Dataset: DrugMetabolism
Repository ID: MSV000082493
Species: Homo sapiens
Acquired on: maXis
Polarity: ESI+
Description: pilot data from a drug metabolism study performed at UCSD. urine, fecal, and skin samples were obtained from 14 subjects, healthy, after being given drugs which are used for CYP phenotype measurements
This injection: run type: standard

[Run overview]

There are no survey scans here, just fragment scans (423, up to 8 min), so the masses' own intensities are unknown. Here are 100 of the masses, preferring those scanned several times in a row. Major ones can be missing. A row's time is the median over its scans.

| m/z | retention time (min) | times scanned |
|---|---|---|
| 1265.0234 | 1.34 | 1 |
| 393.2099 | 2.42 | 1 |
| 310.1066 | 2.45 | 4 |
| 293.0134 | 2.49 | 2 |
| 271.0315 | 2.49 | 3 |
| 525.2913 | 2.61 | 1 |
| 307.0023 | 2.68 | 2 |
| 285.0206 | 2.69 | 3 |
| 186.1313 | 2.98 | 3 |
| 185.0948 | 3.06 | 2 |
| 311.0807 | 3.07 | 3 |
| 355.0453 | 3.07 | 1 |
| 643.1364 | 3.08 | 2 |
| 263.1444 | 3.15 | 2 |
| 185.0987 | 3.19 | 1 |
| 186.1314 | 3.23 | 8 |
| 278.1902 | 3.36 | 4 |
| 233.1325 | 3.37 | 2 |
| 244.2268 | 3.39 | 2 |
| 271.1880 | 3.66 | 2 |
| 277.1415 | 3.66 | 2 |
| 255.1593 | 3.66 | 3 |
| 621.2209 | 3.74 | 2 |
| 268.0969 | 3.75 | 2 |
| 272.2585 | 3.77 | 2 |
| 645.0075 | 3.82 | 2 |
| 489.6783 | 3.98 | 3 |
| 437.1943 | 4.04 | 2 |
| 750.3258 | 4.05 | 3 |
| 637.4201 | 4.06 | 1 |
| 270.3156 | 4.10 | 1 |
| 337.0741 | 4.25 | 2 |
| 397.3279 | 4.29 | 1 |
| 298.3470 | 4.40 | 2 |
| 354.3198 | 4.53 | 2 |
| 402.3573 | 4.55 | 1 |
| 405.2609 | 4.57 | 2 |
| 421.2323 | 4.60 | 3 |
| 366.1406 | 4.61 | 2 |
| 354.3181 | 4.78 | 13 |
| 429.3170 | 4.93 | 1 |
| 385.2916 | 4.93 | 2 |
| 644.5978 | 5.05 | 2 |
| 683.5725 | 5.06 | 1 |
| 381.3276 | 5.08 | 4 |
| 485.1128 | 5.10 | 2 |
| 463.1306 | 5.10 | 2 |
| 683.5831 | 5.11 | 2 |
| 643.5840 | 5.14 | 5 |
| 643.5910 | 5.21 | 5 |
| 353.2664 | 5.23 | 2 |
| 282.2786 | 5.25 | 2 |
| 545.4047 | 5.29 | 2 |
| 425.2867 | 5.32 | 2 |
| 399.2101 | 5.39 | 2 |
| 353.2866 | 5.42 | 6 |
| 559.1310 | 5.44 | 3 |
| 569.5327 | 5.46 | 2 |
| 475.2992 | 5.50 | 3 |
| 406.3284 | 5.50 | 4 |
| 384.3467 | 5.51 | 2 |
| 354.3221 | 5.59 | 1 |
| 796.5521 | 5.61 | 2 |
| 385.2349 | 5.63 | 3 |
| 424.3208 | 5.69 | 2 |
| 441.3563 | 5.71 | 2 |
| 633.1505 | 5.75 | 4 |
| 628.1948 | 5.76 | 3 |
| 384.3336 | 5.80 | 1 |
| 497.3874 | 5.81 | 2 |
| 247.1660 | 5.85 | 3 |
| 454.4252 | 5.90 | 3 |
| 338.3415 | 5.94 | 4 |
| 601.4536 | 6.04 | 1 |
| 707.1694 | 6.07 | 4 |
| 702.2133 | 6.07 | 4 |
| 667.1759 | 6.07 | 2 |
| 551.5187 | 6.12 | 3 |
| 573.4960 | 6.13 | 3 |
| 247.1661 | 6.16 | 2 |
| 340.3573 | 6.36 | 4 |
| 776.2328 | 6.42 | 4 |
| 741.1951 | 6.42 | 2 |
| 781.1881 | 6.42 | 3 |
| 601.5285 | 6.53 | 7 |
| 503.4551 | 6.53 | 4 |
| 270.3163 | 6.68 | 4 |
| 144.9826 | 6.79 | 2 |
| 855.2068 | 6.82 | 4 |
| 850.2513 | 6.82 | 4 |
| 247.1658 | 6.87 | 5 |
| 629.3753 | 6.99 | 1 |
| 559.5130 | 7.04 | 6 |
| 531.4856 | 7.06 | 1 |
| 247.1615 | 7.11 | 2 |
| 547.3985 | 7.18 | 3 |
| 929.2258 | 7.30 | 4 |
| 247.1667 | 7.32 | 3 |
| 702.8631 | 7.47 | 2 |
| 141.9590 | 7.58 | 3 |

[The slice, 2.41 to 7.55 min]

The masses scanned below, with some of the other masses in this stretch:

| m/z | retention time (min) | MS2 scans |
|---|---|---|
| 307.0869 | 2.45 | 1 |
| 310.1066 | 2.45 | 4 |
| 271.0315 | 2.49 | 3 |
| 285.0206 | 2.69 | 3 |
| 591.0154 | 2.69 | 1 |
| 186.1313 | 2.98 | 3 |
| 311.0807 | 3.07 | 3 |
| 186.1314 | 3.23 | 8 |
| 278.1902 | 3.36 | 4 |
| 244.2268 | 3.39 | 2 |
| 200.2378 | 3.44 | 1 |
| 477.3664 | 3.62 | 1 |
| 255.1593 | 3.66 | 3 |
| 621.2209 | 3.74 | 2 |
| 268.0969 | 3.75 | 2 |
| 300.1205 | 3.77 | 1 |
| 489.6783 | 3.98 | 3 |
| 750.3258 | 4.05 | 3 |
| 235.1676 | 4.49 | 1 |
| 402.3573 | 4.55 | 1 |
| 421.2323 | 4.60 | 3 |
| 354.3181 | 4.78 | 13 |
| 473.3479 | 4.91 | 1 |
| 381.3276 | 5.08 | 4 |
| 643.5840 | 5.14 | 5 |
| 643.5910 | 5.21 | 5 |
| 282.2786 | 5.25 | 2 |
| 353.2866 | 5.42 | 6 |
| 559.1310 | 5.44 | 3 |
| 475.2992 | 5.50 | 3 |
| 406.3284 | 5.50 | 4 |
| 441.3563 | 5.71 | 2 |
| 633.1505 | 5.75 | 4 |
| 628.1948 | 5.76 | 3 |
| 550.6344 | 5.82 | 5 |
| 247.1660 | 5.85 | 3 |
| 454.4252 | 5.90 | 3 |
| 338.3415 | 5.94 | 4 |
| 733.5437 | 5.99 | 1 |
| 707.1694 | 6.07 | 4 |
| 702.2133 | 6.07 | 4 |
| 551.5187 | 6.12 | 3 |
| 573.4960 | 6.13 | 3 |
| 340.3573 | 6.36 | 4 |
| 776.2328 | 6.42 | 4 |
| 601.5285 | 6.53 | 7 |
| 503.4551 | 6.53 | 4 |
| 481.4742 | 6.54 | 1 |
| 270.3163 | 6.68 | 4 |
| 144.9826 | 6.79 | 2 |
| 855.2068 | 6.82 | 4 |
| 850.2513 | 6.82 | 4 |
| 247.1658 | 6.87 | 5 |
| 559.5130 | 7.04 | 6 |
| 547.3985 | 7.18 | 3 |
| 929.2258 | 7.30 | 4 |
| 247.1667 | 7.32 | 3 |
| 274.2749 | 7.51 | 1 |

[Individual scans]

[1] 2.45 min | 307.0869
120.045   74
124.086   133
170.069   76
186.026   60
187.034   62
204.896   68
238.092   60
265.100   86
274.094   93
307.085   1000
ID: Best ion formula, uncertain: C13H15N4O3S+. This scan alone may not settle the call.

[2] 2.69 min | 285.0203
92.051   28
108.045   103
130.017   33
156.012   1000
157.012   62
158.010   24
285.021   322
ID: C10H9ClN4O2S, seen as [M+H]+; assigned to Sulfachloropyridazine, Nc1ccc(S(=O)(=O)Nc2ccc(Cl)nn2)cc1. (p = 0.91). Likely class: Benzene and substituted derivatives.
Candidates for C10H9ClN4O2S [M+H]+, with the chance of each:
0.91 Sulfachloropyridazine, Nc1ccc(S(=O)(=O)Nc2ccc(Cl)nn2)cc1
0.04 Sulfaclozine, Nc1ccc(S(=O)(=O)Nc2cncc(Cl)n2)cc1
0.05 other
Peaks:
285.021 C10H10ClN4O2S+ (precursor)
156.012 C6H6NO2S+ (C4H4ClN3 lost)
108.045 C6H6NO+ (C4H4ClN3OS lost)

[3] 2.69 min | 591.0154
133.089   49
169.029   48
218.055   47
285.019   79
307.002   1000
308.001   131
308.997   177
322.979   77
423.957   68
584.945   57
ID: Elutes with scan 2, and together they fit one molecule, C10H9ClN4O2S, as [M+H]+ there and [2M+Na]+ here. The ion is then C20H18Cl2N8NaO4S2+.

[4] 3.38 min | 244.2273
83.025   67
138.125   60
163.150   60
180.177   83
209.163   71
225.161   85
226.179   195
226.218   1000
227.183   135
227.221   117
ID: Best ion formula, uncertain: C14H30NO2+. This scan alone may not settle the call.

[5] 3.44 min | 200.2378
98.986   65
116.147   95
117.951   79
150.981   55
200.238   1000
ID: Best ion formula, uncertain: C13H30N+. This scan alone may not settle the call.

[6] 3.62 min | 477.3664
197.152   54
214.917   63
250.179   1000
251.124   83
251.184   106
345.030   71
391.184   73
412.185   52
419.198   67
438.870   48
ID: Candidate ion formulas, none certain: C28H49N2O4+, score 0.09. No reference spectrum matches.

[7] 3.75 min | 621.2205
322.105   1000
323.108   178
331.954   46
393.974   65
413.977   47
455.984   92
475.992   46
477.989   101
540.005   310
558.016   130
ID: Ion C34H34N2NaO8+, likely [2M+Na]+ of C17H17NO4; structure open. This ion alone may not settle the call. (p = 0.88)

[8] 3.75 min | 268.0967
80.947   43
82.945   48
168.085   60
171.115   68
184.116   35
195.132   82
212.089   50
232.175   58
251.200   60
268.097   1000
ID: Best ion formula, uncertain: C16H14NO3+. This scan alone may not settle the call.

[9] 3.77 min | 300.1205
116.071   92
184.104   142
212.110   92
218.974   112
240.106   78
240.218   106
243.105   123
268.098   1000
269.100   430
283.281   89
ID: Ion C17H18NO4+, likely [M+H]+ of C17H17NO4; structure open. This scan alone may not settle the call. (p = 0.73).
Candidates for C17H17NO4 [M+H]+, with the chance of each:
0.15 COC(=O)c1cc2cc3c4c(c2oc1=O)CCCN4CCC3 (in silico)
0.85 other
Peaks:
268.098 C16H14NO3+ (CH4O lost)
116.071 C5H10NO2+ (C12H8O2 lost)

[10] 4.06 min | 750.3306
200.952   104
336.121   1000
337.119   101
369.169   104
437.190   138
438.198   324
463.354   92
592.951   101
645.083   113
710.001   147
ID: Candidate ion formulas, none certain: C37H52NO15+, score 0.09. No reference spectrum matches.

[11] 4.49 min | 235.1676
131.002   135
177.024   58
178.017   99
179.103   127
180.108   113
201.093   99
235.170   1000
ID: Best ion formula, uncertain: C15H23O2+. This scan alone may not settle the call.

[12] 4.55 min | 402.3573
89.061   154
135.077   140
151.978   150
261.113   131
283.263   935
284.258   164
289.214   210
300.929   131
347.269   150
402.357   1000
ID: The ion is C23H48NO4+. This scan alone may not settle the call.

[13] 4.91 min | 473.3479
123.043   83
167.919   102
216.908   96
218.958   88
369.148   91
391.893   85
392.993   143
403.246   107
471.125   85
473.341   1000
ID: Best ion formula, uncertain: C26H49O7+. This scan alone may not settle the call.

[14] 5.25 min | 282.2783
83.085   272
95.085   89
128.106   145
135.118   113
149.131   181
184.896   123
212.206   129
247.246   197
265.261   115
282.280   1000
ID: Best ion formula, uncertain: C18H36NO+.

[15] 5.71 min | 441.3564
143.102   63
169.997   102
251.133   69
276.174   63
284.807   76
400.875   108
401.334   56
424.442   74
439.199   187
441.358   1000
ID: The ion is C24H50NaO5+. This ion alone may not settle the call.

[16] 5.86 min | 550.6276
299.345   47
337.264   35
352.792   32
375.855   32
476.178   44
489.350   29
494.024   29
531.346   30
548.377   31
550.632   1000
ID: Best ion formula, uncertain: C38H80N+.

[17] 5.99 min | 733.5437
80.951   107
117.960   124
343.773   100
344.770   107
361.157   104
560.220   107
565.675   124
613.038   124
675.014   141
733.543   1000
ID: Best ion formula, uncertain: C38H78NaO11+. This ion alone may not settle the call.

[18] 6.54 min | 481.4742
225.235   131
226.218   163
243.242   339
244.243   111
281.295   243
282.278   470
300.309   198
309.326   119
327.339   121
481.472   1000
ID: Best ion formula, uncertain: C30H61N2O2+. This scan alone may not settle the call.

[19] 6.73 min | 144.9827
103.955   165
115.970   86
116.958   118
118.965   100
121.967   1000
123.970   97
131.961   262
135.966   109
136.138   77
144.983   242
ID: Likely inorganic or metal-containing ion. (p = 0.80)

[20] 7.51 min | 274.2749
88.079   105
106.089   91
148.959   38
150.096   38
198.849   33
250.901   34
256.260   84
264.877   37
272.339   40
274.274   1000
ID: Best ion formula, uncertain: C16H36NO2+.

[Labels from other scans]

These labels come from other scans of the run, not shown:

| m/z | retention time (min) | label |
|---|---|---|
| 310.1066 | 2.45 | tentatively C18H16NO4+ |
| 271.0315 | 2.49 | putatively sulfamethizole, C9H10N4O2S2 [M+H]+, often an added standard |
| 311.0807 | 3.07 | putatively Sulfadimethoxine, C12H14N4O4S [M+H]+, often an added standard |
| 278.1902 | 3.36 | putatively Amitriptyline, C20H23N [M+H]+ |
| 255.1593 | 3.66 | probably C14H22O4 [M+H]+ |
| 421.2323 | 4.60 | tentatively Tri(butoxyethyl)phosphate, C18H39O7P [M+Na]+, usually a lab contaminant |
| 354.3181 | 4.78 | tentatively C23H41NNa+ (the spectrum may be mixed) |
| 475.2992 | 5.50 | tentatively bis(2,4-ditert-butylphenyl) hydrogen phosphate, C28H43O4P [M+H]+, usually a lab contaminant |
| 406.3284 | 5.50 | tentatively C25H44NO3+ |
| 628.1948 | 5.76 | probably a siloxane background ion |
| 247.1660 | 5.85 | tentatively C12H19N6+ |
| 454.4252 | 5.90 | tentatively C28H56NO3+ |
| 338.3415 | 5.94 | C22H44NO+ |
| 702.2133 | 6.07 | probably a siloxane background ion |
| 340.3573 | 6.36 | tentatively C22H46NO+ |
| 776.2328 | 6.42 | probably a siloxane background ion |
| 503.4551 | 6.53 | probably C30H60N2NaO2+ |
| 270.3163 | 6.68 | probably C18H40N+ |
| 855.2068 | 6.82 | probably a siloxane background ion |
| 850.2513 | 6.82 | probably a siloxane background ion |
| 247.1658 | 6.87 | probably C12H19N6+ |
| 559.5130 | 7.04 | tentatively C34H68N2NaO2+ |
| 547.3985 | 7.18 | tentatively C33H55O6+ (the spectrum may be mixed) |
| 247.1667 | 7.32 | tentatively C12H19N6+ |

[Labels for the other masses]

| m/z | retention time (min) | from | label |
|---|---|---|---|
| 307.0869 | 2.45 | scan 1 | tentatively C13H15N4O3S+ |
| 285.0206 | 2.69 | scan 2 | Sulfachloropyridazine, C10H9ClN4O2S [M+H]+, often an added standard |
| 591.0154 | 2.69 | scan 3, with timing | probably [2M+Na]+ of the molecule that gives 285.0206 (Sulfachloropyridazine), often an added standard |
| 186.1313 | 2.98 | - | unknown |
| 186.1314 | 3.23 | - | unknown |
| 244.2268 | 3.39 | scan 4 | tentatively C14H30NO2+ |
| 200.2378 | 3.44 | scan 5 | tentatively C13H30N+ |
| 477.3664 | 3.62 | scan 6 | unknown |
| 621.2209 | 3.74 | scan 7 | probably C17H17NO4 [2M+Na]+ |
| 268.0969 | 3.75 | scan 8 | tentatively C16H14NO3+ |
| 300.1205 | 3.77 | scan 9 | probably C17H17NO4 [M+H]+ |
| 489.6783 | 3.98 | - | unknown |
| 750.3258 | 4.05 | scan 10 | unknown |
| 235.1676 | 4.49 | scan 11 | tentatively C15H23O2+ |
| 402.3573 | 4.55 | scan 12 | probably C23H48NO4+ |
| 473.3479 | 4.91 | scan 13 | tentatively C26H49O7+ |
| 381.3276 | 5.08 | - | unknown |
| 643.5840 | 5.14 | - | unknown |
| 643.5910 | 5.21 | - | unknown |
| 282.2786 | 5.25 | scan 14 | tentatively C18H36NO+ |
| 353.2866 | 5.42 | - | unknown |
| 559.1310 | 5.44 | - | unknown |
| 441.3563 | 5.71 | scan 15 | probably C24H50NaO5+ |
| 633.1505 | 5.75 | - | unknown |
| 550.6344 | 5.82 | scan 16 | tentatively C38H80N+ |
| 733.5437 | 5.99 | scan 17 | tentatively C38H78NaO11+ |
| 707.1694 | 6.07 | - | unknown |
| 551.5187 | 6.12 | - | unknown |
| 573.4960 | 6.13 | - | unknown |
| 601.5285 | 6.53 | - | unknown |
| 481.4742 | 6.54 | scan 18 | tentatively C30H61N2O2+ |
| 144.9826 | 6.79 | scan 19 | probably an inorganic or metal-containing ion |
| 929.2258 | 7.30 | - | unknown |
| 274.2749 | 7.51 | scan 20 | tentatively C16H36NO2+ |

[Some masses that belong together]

- At 2.69 min, 2 masses probably come from one molecule, Sulfachloropyridazine (C10H9ClN4O2S), often an added standard: 285.0206 [M+H]+ and 591.0154 [2M+Na]+.